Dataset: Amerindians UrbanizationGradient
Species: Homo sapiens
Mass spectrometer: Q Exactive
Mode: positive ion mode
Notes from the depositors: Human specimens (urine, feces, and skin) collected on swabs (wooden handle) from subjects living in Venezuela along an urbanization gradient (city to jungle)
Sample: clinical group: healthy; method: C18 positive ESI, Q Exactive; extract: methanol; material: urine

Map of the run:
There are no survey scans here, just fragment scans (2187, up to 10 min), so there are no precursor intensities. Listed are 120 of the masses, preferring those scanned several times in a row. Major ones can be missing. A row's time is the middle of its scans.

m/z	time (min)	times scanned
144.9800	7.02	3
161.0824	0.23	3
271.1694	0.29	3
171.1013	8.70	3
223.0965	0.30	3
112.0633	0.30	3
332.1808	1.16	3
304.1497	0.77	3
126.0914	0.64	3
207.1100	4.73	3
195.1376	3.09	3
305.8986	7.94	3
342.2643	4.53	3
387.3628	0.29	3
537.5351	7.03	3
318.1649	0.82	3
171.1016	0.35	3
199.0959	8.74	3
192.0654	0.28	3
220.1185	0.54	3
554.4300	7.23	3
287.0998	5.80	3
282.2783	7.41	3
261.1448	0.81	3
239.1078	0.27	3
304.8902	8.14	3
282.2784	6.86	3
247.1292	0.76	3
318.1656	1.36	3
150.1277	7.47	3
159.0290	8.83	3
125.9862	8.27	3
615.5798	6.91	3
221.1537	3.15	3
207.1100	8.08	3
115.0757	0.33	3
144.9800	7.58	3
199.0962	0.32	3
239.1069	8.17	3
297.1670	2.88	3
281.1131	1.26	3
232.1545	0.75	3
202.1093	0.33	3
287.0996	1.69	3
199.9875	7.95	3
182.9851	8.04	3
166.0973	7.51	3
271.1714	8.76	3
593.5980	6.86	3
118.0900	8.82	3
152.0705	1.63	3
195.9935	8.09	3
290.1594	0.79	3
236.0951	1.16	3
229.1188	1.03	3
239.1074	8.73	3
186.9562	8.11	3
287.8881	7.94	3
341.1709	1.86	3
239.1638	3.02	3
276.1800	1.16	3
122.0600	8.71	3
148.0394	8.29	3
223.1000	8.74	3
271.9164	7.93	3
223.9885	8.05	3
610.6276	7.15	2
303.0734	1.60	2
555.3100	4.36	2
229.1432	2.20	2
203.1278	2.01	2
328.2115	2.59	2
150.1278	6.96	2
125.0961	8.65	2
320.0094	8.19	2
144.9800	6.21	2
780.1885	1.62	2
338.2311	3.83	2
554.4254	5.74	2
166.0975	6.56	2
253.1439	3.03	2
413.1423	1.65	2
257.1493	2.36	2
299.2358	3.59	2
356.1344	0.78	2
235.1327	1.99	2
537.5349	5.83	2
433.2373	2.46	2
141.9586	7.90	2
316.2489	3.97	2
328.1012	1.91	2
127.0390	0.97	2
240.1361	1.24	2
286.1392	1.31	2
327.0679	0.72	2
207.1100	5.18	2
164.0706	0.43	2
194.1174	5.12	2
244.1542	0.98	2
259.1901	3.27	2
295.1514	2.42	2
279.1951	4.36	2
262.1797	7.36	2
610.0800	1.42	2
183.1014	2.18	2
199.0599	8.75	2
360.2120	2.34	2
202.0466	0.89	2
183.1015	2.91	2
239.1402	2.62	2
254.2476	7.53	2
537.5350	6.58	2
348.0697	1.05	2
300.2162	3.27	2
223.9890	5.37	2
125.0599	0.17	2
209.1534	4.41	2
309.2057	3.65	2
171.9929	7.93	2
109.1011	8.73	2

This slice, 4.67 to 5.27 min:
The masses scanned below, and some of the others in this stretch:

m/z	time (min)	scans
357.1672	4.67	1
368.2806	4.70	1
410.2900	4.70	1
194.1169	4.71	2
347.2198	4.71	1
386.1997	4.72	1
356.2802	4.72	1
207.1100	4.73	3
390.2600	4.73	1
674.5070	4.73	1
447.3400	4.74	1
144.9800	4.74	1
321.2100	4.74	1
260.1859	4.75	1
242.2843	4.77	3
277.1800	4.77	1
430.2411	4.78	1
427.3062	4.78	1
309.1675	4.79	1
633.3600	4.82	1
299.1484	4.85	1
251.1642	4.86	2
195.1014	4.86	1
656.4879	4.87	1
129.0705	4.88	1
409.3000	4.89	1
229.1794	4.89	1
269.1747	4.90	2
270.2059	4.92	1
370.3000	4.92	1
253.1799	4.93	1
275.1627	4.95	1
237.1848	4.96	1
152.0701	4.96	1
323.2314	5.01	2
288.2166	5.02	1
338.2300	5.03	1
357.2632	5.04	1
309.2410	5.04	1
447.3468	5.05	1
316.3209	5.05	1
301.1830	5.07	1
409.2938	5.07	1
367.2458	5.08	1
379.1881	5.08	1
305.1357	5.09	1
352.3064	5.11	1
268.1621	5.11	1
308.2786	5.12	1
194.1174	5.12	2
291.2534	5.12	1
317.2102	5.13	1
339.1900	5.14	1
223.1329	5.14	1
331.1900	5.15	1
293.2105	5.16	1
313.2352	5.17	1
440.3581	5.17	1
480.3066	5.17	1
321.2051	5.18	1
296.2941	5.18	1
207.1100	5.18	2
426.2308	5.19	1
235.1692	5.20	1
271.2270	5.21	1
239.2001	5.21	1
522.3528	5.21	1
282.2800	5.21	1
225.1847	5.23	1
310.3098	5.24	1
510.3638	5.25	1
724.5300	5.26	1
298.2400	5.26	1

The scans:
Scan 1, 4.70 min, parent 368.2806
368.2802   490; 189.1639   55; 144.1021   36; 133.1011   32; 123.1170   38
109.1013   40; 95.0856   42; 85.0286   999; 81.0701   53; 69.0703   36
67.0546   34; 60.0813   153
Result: The ion is C21H38NO4+. Estimated probability 1.00.
Annotated peaks:
368.2802 C21H38NO4+ (precursor)
189.1639 C14H21+
95.0856 C7H11+
85.0286 C4H5O2+
81.0701 C6H9+
60.0813 C3H10N+

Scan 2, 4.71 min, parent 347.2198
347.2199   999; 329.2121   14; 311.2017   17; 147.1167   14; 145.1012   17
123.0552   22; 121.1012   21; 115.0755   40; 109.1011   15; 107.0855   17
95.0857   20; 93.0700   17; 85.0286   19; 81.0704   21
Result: Best ion formula, uncertain: C21H31O4+. Estimated probability 0.68.
Annotated peaks:
347.2199 C21H31O4+ (precursor)
329.2121 C21H29O3+ (loss of H2O)
311.2017 C21H27O2+ (loss of 2 H2O)
147.1167 C11H15+
145.1012 C11H13+
121.1012 C9H13+
115.0755 C6H11O2+
109.1011 C8H13+
107.0855 C8H11+
95.0857 C7H11+
93.0700 C7H9+
85.0286 C4H5O2+
81.0704 C6H9+

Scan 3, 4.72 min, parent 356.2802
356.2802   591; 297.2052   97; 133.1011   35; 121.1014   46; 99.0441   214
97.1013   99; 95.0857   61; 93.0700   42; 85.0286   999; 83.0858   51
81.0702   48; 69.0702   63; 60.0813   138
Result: Lipid: CAR 13:1 (C20H37NO4, [M+H]+). The chain is known only by its carbons and double bonds.
Annotated peaks:
356.2802 C20H38NO4+ (precursor)
297.2052 C17H29O4+ (loss of C3H9N)
121.1014 C9H13+
99.0441 C5H7O2+
97.1013 C7H13+
95.0857 C7H11+
93.0700 C7H9+
85.0286 C4H5O2+
83.0858 C6H11+
81.0702 C6H9+
69.0702 C5H9+
60.0813 C3H10N+

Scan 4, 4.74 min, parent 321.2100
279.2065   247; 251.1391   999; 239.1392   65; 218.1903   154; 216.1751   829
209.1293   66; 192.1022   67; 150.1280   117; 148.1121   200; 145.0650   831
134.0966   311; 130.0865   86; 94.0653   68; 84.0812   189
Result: Small ions: 150.1280 C10H16N+, 148.1121 C10H14N+, 134.0966 C9H12N+, 94.0653 C6H8N+, 84.0812 C5H10N+. Often a marker: 84.0812 (lysine or pipecolate immonium); isomers are possible. No formula scored well. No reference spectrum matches.

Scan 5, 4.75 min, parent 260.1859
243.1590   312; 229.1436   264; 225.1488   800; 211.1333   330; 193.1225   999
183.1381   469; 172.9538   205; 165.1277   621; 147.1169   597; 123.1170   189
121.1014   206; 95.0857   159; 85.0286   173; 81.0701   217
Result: The ion is C13H26NO4+. Estimated probability 1.00.
Annotated peaks:
243.1590 C13H23O4+ (loss of NH3)
229.1436 C12H21O4+ (loss of CH5N)
225.1488 C13H21O3+ (loss of H2O + NH3)
211.1333 C12H19O3+
193.1225 C12H17O2+
183.1381 C11H19O2+ (loss of C2H7NO2)
165.1277 C11H17O+
147.1169 C11H15+
123.1170 C9H15+
121.1014 C9H13+
95.0857 C7H11+
85.0286 C4H5O2+
81.0701 C6H9+

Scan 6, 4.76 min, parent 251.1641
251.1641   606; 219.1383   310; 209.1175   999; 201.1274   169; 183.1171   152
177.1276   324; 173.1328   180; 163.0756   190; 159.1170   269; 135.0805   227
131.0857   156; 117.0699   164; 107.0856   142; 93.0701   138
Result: Likely formula C15H22O3 ([M+H]+, ion C15H23O3+). Estimated probability 0.95.
Annotated peaks:
251.1641 C15H23O3+ (precursor)
219.1383 C14H19O2+ (loss of CH4O)
209.1175 C12H17O3+ (loss of C3H6)
201.1274 C14H17O+
183.1171 C14H15+
177.1276 C12H17O+ (loss of C3H6O2)
173.1328 C13H17+ (loss of C2H6O3)
163.0756 C10H11O2+ (loss of C5H12O)
159.1170 C12H15+ (loss of C3H8O3)
135.0805 C9H11O+
131.0857 C10H11+
117.0699 C9H9+
107.0856 C8H11+
93.0701 C7H9+

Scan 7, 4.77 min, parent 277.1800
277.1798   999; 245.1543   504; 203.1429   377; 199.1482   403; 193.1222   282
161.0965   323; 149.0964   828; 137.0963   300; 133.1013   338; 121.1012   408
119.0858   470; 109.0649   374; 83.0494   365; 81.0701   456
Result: The ion is C17H25O3+. Estimated probability 1.00.
Annotated peaks:
277.1798 C17H25O3+ (precursor)
245.1543 C16H21O2+ (loss of CH4O)
203.1429 C14H19O+ (loss of C3H6O2)
199.1482 C15H19+ (loss of C2H6O3)
193.1222 C12H17O2+ (loss of C5H8O)
161.0965 C11H13O+
149.0964 C10H13O+
137.0963 C9H13O+
133.1013 C10H13+
121.1012 C9H13+
119.0858 C9H11+
109.0649 C7H9O+
83.0494 C5H7O+
81.0701 C6H9+

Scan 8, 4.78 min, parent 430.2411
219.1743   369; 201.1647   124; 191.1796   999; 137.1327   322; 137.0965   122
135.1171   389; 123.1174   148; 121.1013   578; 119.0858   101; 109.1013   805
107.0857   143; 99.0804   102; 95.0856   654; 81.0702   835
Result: Likely formula C21H32O8 ([M+NH4]+, ion C21H36NO8+). Estimated probability 0.95.
Annotated peaks:
219.1743 C15H23O+
201.1647 C15H21+
191.1796 C14H23+
137.1327 C10H17+
137.0965 C9H13O+
135.1171 C10H15+
123.1174 C9H15+
121.1013 C9H13+
119.0858 C9H11+
109.1013 C8H13+
107.0857 C8H11+
99.0804 C6H11O+
95.0856 C7H11+
81.0702 C6H9+

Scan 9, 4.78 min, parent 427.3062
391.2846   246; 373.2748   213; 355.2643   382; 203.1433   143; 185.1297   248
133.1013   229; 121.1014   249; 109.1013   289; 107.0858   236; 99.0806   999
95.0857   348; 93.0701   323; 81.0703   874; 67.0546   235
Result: Likely formula C24H42O6 ([M+H]+, ion C24H43O6+). Estimated probability 0.75.
Annotated peaks:
391.2846 C24H39O4+ (loss of 2 H2O)
373.2748 C24H37O3+ (loss of 3 H2O)
355.2643 C24H35O2+
203.1433 C14H19O+
133.1013 C10H13+
121.1014 C9H13+
109.1013 C8H13+
107.0858 C8H11+
99.0806 C6H11O+
95.0857 C7H11+
93.0701 C7H9+
81.0703 C6H9+
67.0546 C5H7+

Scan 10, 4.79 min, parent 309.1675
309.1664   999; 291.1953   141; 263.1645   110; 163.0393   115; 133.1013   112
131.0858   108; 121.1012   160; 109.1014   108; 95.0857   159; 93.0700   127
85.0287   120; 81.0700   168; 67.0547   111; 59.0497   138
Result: The ion is C15H26NaO5+. Another ion of the same compound would help confirm this. Estimated probability 0.93.
Annotated peaks:
309.1664 C15H26NaO5+ (precursor)
133.1013 C10H13+
131.0858 C10H11+
121.1012 C9H13+
109.1014 C8H13+
95.0857 C7H11+
93.0700 C7H9+
85.0287 C4H5O2+
81.0700 C6H9+
67.0547 C5H7+
59.0497 C3H7O+

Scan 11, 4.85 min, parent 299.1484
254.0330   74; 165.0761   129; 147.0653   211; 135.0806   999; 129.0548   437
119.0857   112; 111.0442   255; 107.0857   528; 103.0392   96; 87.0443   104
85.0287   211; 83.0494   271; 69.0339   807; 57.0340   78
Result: Likely formula C15H22O6 ([M+H]+, ion C15H23O6+). Estimated probability 0.97.
Ranked candidates for C15H22O6 [M+H]+:
14% Cc1ccc(C2OCC(O)C(C(O)C(O)CO)O2)cc1C
11% Cc1ccc(C2OC(CO)C(O)C(C(O)CO)O2)cc1C
5% Cc1ccc(C2OCC(O)C(C(O)C(O)CO)O2)c(C)c1
70% none of these
Annotated peaks:
165.0761 C6H13O5+
147.0653 C6H11O4+
135.0806 C9H11O+
129.0548 C6H9O3+
119.0857 C9H11+
111.0442 C6H7O2+
107.0857 C8H11+
103.0392 C4H7O3+
87.0443 C4H7O2+
85.0287 C4H5O2+
83.0494 C5H7O+
69.0339 C4H5O+
57.0340 C3H5O+

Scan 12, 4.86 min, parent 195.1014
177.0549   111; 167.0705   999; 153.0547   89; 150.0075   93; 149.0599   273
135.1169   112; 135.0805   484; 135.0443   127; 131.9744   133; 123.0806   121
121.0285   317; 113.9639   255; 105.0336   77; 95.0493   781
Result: Likely formula C11H14O3 ([M+H]+, ion C11H15O3+). Estimated probability 0.94.
Annotated peaks:
167.0705 C9H11O3+ (loss of C2H4)
153.0547 C8H9O3+ (loss of C3H6)
149.0599 C9H9O2+ (loss of C2H6O)
135.0805 C9H11O+ (loss of C2H4O2)
135.0443 C8H7O2+ (loss of C3H8O)
123.0806 C8H11O+ (loss of C3H4O2)
121.0285 C7H5O2+ (loss of C4H10O)
105.0336 C7H5O+ (loss of C4H10O2)
95.0493 C6H7O+

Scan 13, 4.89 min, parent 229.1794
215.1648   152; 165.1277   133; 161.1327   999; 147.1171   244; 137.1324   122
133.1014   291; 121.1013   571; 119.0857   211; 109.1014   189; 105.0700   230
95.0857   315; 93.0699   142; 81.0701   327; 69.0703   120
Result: Likely formula C13H24O3 ([M+H]+, ion C13H25O3+). Estimated probability 0.96.
Ranked candidates for C13H24O3 [M+H]+:
34% methyl 11-oxododecanoate, COC(=O)CCCCCCCCCC(C)=O
66% none of these
Annotated peaks:
215.1648 C12H23O3+ (loss of CH2)
165.1277 C11H17O+
161.1327 C12H17+
147.1171 C11H15+
137.1324 C10H17+ (loss of C3H8O3)
133.1014 C10H13+
121.1013 C9H13+
119.0857 C9H11+
109.1014 C8H13+
105.0700 C8H9+
95.0857 C7H11+
93.0699 C7H9+
81.0701 C6H9+
69.0703 C5H9+

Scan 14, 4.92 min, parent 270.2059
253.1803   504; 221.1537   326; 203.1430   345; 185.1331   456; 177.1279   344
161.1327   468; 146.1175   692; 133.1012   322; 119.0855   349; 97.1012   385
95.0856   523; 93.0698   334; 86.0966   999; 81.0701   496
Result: The ion is C15H28NO3+. Estimated probability 0.99.
Annotated peaks:
253.1803 C15H25O3+ (loss of NH3)
221.1537 C14H21O2+
203.1430 C14H19O+
185.1331 C14H17+
177.1279 C12H17O+
161.1327 C12H17+
133.1012 C10H13+
119.0855 C9H11+
97.1012 C7H13+
95.0856 C7H11+
93.0698 C7H9+
81.0701 C6H9+

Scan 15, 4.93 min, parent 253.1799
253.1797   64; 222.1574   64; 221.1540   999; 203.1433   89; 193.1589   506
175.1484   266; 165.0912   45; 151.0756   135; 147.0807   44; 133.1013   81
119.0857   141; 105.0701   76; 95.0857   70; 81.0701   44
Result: Likely formula C15H24O3 ([M+H]+, ion C15H25O3+). Estimated probability 0.95.
Annotated peaks:
253.1797 C15H25O3+ (precursor)
221.1540 C14H21O2+ (loss of CH4O)
203.1433 C14H19O+
193.1589 C13H21O+ (loss of C2H4O2)
175.1484 C13H19+ (loss of C2H6O3)
165.0912 C10H13O2+ (loss of C5H12O)
151.0756 C9H11O2+
133.1013 C10H13+
119.0857 C9H11+
105.0701 C8H9+
95.0857 C7H11+
81.0701 C6H9+

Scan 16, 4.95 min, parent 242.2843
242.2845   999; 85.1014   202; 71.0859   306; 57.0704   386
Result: The ion is C16H36N+. Estimated probability 1.00. Likely class: Organonitrogen compounds.
Annotated peaks:
242.2845 C16H36N+ (precursor)
85.1014 C6H13+
71.0859 C5H11+
57.0704 C4H9+

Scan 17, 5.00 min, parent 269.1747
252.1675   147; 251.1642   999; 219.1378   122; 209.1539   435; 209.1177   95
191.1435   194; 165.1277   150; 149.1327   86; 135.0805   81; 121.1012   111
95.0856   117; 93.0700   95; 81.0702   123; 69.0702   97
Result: Likely formula C15H24O4 ([M+H]+, ion C15H25O4+). Estimated probability 0.86.
Annotated peaks:
251.1642 C15H23O3+ (loss of H2O)
219.1378 C14H19O2+
209.1539 C13H21O2+ (loss of C2H4O2)
209.1177 C12H17O3+ (loss of C3H8O)
191.1435 C13H19O+ (loss of C2H6O3)
165.1277 C11H17O+
149.1327 C11H17+
135.0805 C9H11O+
121.1012 C9H13+
95.0856 C7H11+
93.0700 C7H9+
81.0702 C6H9+
69.0702 C5H9+

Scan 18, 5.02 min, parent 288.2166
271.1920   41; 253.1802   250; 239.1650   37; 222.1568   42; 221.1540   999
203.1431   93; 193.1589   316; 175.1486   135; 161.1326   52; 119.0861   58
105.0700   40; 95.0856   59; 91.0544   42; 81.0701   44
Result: The ion is C15H30NO4+. Estimated probability 1.00.
Annotated peaks:
253.1802 C15H25O3+ (loss of H2O + NH3)
221.1540 C14H21O2+
203.1431 C14H19O+
193.1589 C13H21O+
175.1486 C13H19+
161.1326 C12H17+
119.0861 C9H11+
105.0700 C8H9+
95.0856 C7H11+
91.0544 C7H7+
81.0701 C6H9+

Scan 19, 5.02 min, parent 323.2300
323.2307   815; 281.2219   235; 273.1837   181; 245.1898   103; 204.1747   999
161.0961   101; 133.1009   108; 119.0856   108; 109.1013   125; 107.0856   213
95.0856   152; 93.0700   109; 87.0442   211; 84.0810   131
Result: Small ions: 119.0856 C9H11+, 109.1013 C8H13+, 107.0856 C8H11+, 95.0856 C7H11+, 93.0700 C7H9+, 87.0442 C4H7O2+, 84.0810 C5H10N+. No formula scored well. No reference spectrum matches.

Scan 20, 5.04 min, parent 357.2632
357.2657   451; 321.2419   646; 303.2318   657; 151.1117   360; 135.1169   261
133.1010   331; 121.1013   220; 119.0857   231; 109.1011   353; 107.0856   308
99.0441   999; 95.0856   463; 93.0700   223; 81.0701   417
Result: The ion is C20H37O5+. Estimated probability 1.00.
Annotated peaks:
357.2657 C20H37O5+ (precursor)
321.2419 C20H33O3+ (loss of 2 H2O)
303.2318 C20H31O2+ (loss of 3 H2O)
151.1117 C10H15O+
135.1169 C10H15+
133.1010 C10H13+
121.1013 C9H13+
119.0857 C9H11+
109.1011 C8H13+
107.0856 C8H11+
99.0441 C5H7O2+
95.0856 C7H11+
93.0700 C7H9+
81.0701 C6H9+

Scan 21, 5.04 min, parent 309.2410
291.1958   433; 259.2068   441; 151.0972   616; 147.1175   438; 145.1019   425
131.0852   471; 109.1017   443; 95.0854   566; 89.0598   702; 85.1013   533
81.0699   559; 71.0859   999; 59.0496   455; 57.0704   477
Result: Best ion formula, uncertain: C19H33O3+. Another ion of the same compound would help confirm this. Estimated probability 0.83.
Annotated peaks:
259.2068 C18H27O+
147.1175 C11H15+
145.1019 C11H13+
131.0852 C10H11+
109.1017 C8H13+
95.0854 C7H11+
85.1013 C6H13+
81.0699 C6H9+
71.0859 C5H11+
59.0496 C3H7O+
57.0704 C4H9+

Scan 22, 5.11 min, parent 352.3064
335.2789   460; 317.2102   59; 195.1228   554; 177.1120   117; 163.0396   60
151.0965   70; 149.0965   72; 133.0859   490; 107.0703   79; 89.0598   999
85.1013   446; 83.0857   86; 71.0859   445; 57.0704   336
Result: Likely formula C18H38O5 ([M+NH4]+, ion C18H42NO5+). Estimated probability 0.95.
Ranked candidates for C18H38O5 [M+NH4]+:
37% 2-[2-[2-(2-decoxyethoxy)ethoxy]ethoxy]ethanol, CCCCCCCCCCOCCOCCOCCOCCO
5% 2-[2-[2-[2-(8-methylnonoxy)ethoxy]ethoxy]ethoxy]ethanol, CC(C)CCCCCCCOCCOCCOCCOCCO
58% none of these
Annotated peaks:
335.2789 C18H39O5+ (loss of NH3)
195.1228 C8H19O5+
151.0965 C6H15O4+
149.0965 C10H13O+
107.0703 C4H11O3+
85.1013 C6H13+
83.0857 C6H11+
71.0859 C5H11+
57.0704 C4H9+

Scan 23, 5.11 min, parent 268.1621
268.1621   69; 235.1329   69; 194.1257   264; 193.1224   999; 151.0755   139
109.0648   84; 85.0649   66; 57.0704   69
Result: Best ion formula, uncertain: C15H23O4+. What was isolated is the M+1 isotope of that ion. Estimated probability 0.77.

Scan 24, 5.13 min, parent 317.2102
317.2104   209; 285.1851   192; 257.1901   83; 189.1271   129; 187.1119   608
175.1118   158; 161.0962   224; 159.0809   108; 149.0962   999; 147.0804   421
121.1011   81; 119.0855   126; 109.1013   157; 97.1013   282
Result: Likely formula C20H28O3 ([M+H]+, ion C20H29O3+). Estimated probability 0.71.
Ranked candidates for C20H28O3 [M+H]+:
11% COC(=O)C1(C)CCCC2(C)c3cc(OC)c(C)cc3CCC12
3% COC(=O)C(C)CCC=C(C)C=Cc1c(C)cc(O)c(C)c1C (in silico)
86% none of these
Annotated peaks:
317.2104 C20H29O3+ (precursor)
285.1851 C19H25O2+ (loss of CH4O)
257.1901 C18H25O+ (loss of C2H4O2)
189.1271 C13H17O+
187.1119 C13H15O+
175.1118 C12H15O+
161.0962 C11H13O+
159.0809 C11H11O+
149.0962 C10H13O+
147.0804 C10H11O+
121.1011 C9H13+
119.0855 C9H11+
109.1013 C8H13+
97.1013 C7H13+

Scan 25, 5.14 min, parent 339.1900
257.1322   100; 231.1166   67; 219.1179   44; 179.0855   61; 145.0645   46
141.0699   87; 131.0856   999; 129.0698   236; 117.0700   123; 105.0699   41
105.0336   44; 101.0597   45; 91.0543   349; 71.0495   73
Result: Small ions: 141.0699 C11H9+, 131.0856 C10H11+, 129.0698 C10H9+, 117.0700 C9H9+, 91.0543 C7H7+, 71.0495 C4H7O+. Often a marker: 91.0543 (benzyl or tropylium); isomers are possible. Tentative formulas, best first: C17H27N2O5+ 0.09. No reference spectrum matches.

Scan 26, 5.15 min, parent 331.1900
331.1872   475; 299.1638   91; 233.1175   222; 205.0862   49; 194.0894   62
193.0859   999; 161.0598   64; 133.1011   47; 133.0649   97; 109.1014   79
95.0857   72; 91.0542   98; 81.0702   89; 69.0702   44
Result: The ion is C20H27O4+. Estimated probability 0.99.
Annotated peaks:
331.1872 C20H27O4+ (precursor)
299.1638 C19H23O3+ (loss of CH4O)
233.1175 C14H17O3+ (loss of C6H10O)
205.0862 C12H13O3+
193.0859 C11H13O3+
161.0598 C10H9O2+
133.1011 C10H13+
133.0649 C9H9O+
109.1014 C8H13+
95.0857 C7H11+
91.0542 C7H7+
81.0702 C6H9+
69.0702 C5H9+

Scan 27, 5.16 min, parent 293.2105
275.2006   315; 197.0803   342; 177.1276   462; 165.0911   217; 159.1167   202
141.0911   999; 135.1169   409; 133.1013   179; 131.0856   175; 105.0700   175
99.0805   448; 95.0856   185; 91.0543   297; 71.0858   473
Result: The ion is C18H29O3+. Estimated probability 1.00.
Annotated peaks:
275.2006 C18H27O2+ (loss of H2O)
177.1276 C12H17O+
165.0911 C10H13O2+
159.1167 C12H15+
141.0911 C8H13O2+
135.1169 C10H15+
133.1013 C10H13+
131.0856 C10H11+
105.0700 C8H9+
99.0805 C6H11O+
95.0856 C7H11+
91.0543 C7H7+
71.0858 C5H11+

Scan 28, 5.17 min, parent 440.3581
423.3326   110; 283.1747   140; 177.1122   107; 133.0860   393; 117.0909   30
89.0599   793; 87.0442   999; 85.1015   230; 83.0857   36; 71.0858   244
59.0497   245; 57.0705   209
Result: Likely formula C22H46O7 ([M+NH4]+, ion C22H50NO7+). Estimated probability 0.99.
Ranked candidates for C22H46O7 [M+NH4]+:
44% CCCCCCCCCCOCCOCCOCCOCCOCCOCCO
7% CC(C)CCCCCCCOCCOCCOCCOCCOCCOCCO
49% none of these
Annotated peaks:
423.3326 C22H47O7+ (loss of NH3)
283.1747 C12H27O7+
177.1122 C8H17O4+
133.0860 C6H13O3+
89.0599 C4H9O2+
87.0442 C4H7O2+
85.1015 C6H13+
71.0858 C5H11+
59.0497 C3H7O+
57.0705 C4H9+

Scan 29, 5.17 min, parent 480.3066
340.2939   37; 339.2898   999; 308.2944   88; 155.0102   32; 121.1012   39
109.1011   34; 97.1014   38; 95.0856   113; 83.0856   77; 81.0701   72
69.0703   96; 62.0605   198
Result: LPE 18:1, C23H46NO7P, [M+H]+; lysophosphatidylethanolamine by its class-specific fragments.
Annotated peaks:
339.2898 C21H39O3+
308.2944 C20H38NO+
95.0856 C7H11+
83.0856 C6H11+
81.0701 C6H9+
69.0703 C5H9+
62.0605 C2H8NO+

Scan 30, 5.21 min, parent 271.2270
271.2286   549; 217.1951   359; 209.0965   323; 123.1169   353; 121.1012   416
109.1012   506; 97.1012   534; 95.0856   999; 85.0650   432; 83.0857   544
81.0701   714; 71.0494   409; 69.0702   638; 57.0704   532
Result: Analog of FA 18:2;O; mass difference -26.0157, -C2H2. 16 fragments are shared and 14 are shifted. Ion C16H31O3+, neutral C16H30O3. The scaffold is a hypothesis.
Annotated peaks:
271.2286 C16H31O3+ (precursor)
217.1951 C16H25+ (loss of 3 H2O)
123.1169 C9H15+
121.1012 C9H13+
109.1012 C8H13+
97.1012 C7H13+
95.0856 C7H11+
85.0650 C5H9O+
83.0857 C6H11+
81.0701 C6H9+
71.0494 C4H7O+
69.0702 C5H9+
57.0704 C4H9+

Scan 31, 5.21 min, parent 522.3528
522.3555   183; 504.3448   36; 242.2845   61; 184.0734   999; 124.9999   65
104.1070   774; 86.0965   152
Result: LPC 18:1, C26H52NO7P, [M+H]+; lysophosphatidylcholine by its class-specific fragments. Double-bond position and branching are not determined.
Annotated peaks:
522.3555 C26H53NO7P+ (precursor)
242.2845 C16H36N+
184.0734 C5H15NO4P+
124.9999 C2H6O4P+
104.1070 C5H14NO+
86.0965 C5H12N+

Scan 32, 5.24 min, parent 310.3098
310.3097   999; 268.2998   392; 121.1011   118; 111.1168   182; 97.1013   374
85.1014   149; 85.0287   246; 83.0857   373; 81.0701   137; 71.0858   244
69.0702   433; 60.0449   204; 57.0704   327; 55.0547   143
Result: The ion is C20H40NO+. Estimated probability 1.00.
Annotated peaks:
310.3097 C20H40NO+ (precursor)
268.2998 C18H38N+ (loss of C2H2O)
121.1011 C9H13+
111.1168 C8H15+
97.1013 C7H13+
85.1014 C6H13+
83.0857 C6H11+
81.0701 C6H9+
71.0858 C5H11+
69.0702 C5H9+
60.0449 C2H6NO+
57.0704 C4H9+
55.0547 C4H7+

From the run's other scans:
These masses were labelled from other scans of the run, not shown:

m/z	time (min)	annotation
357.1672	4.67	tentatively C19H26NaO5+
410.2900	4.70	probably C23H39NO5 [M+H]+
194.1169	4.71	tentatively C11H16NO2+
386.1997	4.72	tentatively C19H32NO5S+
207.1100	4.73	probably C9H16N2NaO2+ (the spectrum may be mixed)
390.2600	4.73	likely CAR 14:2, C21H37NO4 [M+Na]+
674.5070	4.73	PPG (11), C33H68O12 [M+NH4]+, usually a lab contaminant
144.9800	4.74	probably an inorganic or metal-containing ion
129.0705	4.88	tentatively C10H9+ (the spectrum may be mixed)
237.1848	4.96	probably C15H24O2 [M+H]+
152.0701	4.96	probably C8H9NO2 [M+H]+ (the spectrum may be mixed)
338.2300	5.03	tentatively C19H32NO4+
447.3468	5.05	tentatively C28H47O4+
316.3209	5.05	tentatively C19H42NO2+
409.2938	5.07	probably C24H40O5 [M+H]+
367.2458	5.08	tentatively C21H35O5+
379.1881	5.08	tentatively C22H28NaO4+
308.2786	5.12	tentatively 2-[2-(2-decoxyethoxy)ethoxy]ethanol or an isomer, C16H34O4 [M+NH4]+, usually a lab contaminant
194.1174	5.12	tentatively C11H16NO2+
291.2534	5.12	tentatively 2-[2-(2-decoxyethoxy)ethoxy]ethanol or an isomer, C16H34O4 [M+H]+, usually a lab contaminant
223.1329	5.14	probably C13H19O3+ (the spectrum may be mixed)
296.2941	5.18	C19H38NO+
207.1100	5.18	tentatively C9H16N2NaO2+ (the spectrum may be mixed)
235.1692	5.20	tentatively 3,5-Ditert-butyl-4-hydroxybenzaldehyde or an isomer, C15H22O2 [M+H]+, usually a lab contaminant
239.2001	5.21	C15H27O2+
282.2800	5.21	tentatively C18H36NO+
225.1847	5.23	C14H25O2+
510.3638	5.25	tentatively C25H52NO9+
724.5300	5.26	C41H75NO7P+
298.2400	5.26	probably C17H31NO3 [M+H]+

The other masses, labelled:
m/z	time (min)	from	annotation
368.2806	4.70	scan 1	C21H38NO4+
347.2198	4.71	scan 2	tentatively C21H31O4+
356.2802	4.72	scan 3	CAR 13:1, C20H37NO4 [M+H]+
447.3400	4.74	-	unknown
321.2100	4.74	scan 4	unknown
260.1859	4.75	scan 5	C13H26NO4+
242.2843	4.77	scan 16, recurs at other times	C16H36N+ (perhaps background, or a peak's tail)
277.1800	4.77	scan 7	C17H25O3+
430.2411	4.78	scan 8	probably C21H32O8 [M+NH4]+
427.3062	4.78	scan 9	probably C24H42O6 [M+H]+
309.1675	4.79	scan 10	probably C15H26NaO5+
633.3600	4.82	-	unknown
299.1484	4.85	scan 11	probably C15H22O6 [M+H]+
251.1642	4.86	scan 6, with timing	probably [M+H-H2O]+ of the molecule that gives 269.1747 (C15H24O4)
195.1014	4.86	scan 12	probably C11H14O3 [M+H]+
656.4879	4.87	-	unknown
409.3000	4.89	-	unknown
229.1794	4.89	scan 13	probably C13H24O3 [M+H]+
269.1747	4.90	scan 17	probably C15H24O4 [M+H]+
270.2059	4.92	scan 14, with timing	probably [M+NH4]+ of the molecule that gives 253.1799 (C15H24O3)
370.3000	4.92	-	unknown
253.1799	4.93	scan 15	probably C15H24O3 [M+H]+
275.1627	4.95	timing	probably [M+Na]+ of the molecule that gives 253.1799 (C15H24O3)
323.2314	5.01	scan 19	unknown
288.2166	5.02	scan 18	C15H30NO4+
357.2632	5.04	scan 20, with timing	C20H37O5+, though it may just be [M+Na]+ of the molecule that gives 352.3064 (C18H38O5)
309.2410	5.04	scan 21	tentatively C19H33O3+
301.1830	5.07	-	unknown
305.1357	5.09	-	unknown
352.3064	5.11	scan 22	probably C18H38O5 [M+NH4]+
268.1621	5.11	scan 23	perhaps an isotope peak of C15H23O4+
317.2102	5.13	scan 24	probably C20H28O3 [M+H]+
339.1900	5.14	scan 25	unknown
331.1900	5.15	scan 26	C20H27O4+
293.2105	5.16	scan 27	C18H29O3+
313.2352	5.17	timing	probably [M+Na]+ of the molecule that gives 291.2534 (tentatively 2-[2-(2-decoxyethoxy)ethoxy]ethanol or an isomer), usually a lab contaminant
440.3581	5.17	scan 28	probably C22H46O7 [M+NH4]+
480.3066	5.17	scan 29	LPE 18:1, C23H46NO7P [M+H]+
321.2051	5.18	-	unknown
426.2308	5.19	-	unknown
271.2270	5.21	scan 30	C16H31O3+
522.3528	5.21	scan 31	LPC 18:1, C26H52NO7P [M+H]+
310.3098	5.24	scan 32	C20H40NO+

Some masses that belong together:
- At 4.90 min, 2 masses probably come from one molecule, C15H24O4: 269.1747 [M+H]+ and 251.1642 [M+H-H2O]+.
- At 4.93 min, 3 masses probably come from one molecule, C15H24O3: 253.1799 [M+H]+, 275.1627 [M+Na]+ and 270.2059 [M+NH4]+.
- At 5.12 min, 2 masses probably come from one molecule, tentatively 2-[2-(2-decoxyethoxy)ethoxy]ethanol or an isomer (C16H34O4), usually a lab contaminant: 291.2534 [M+H]+ and 313.2352 [M+Na]+.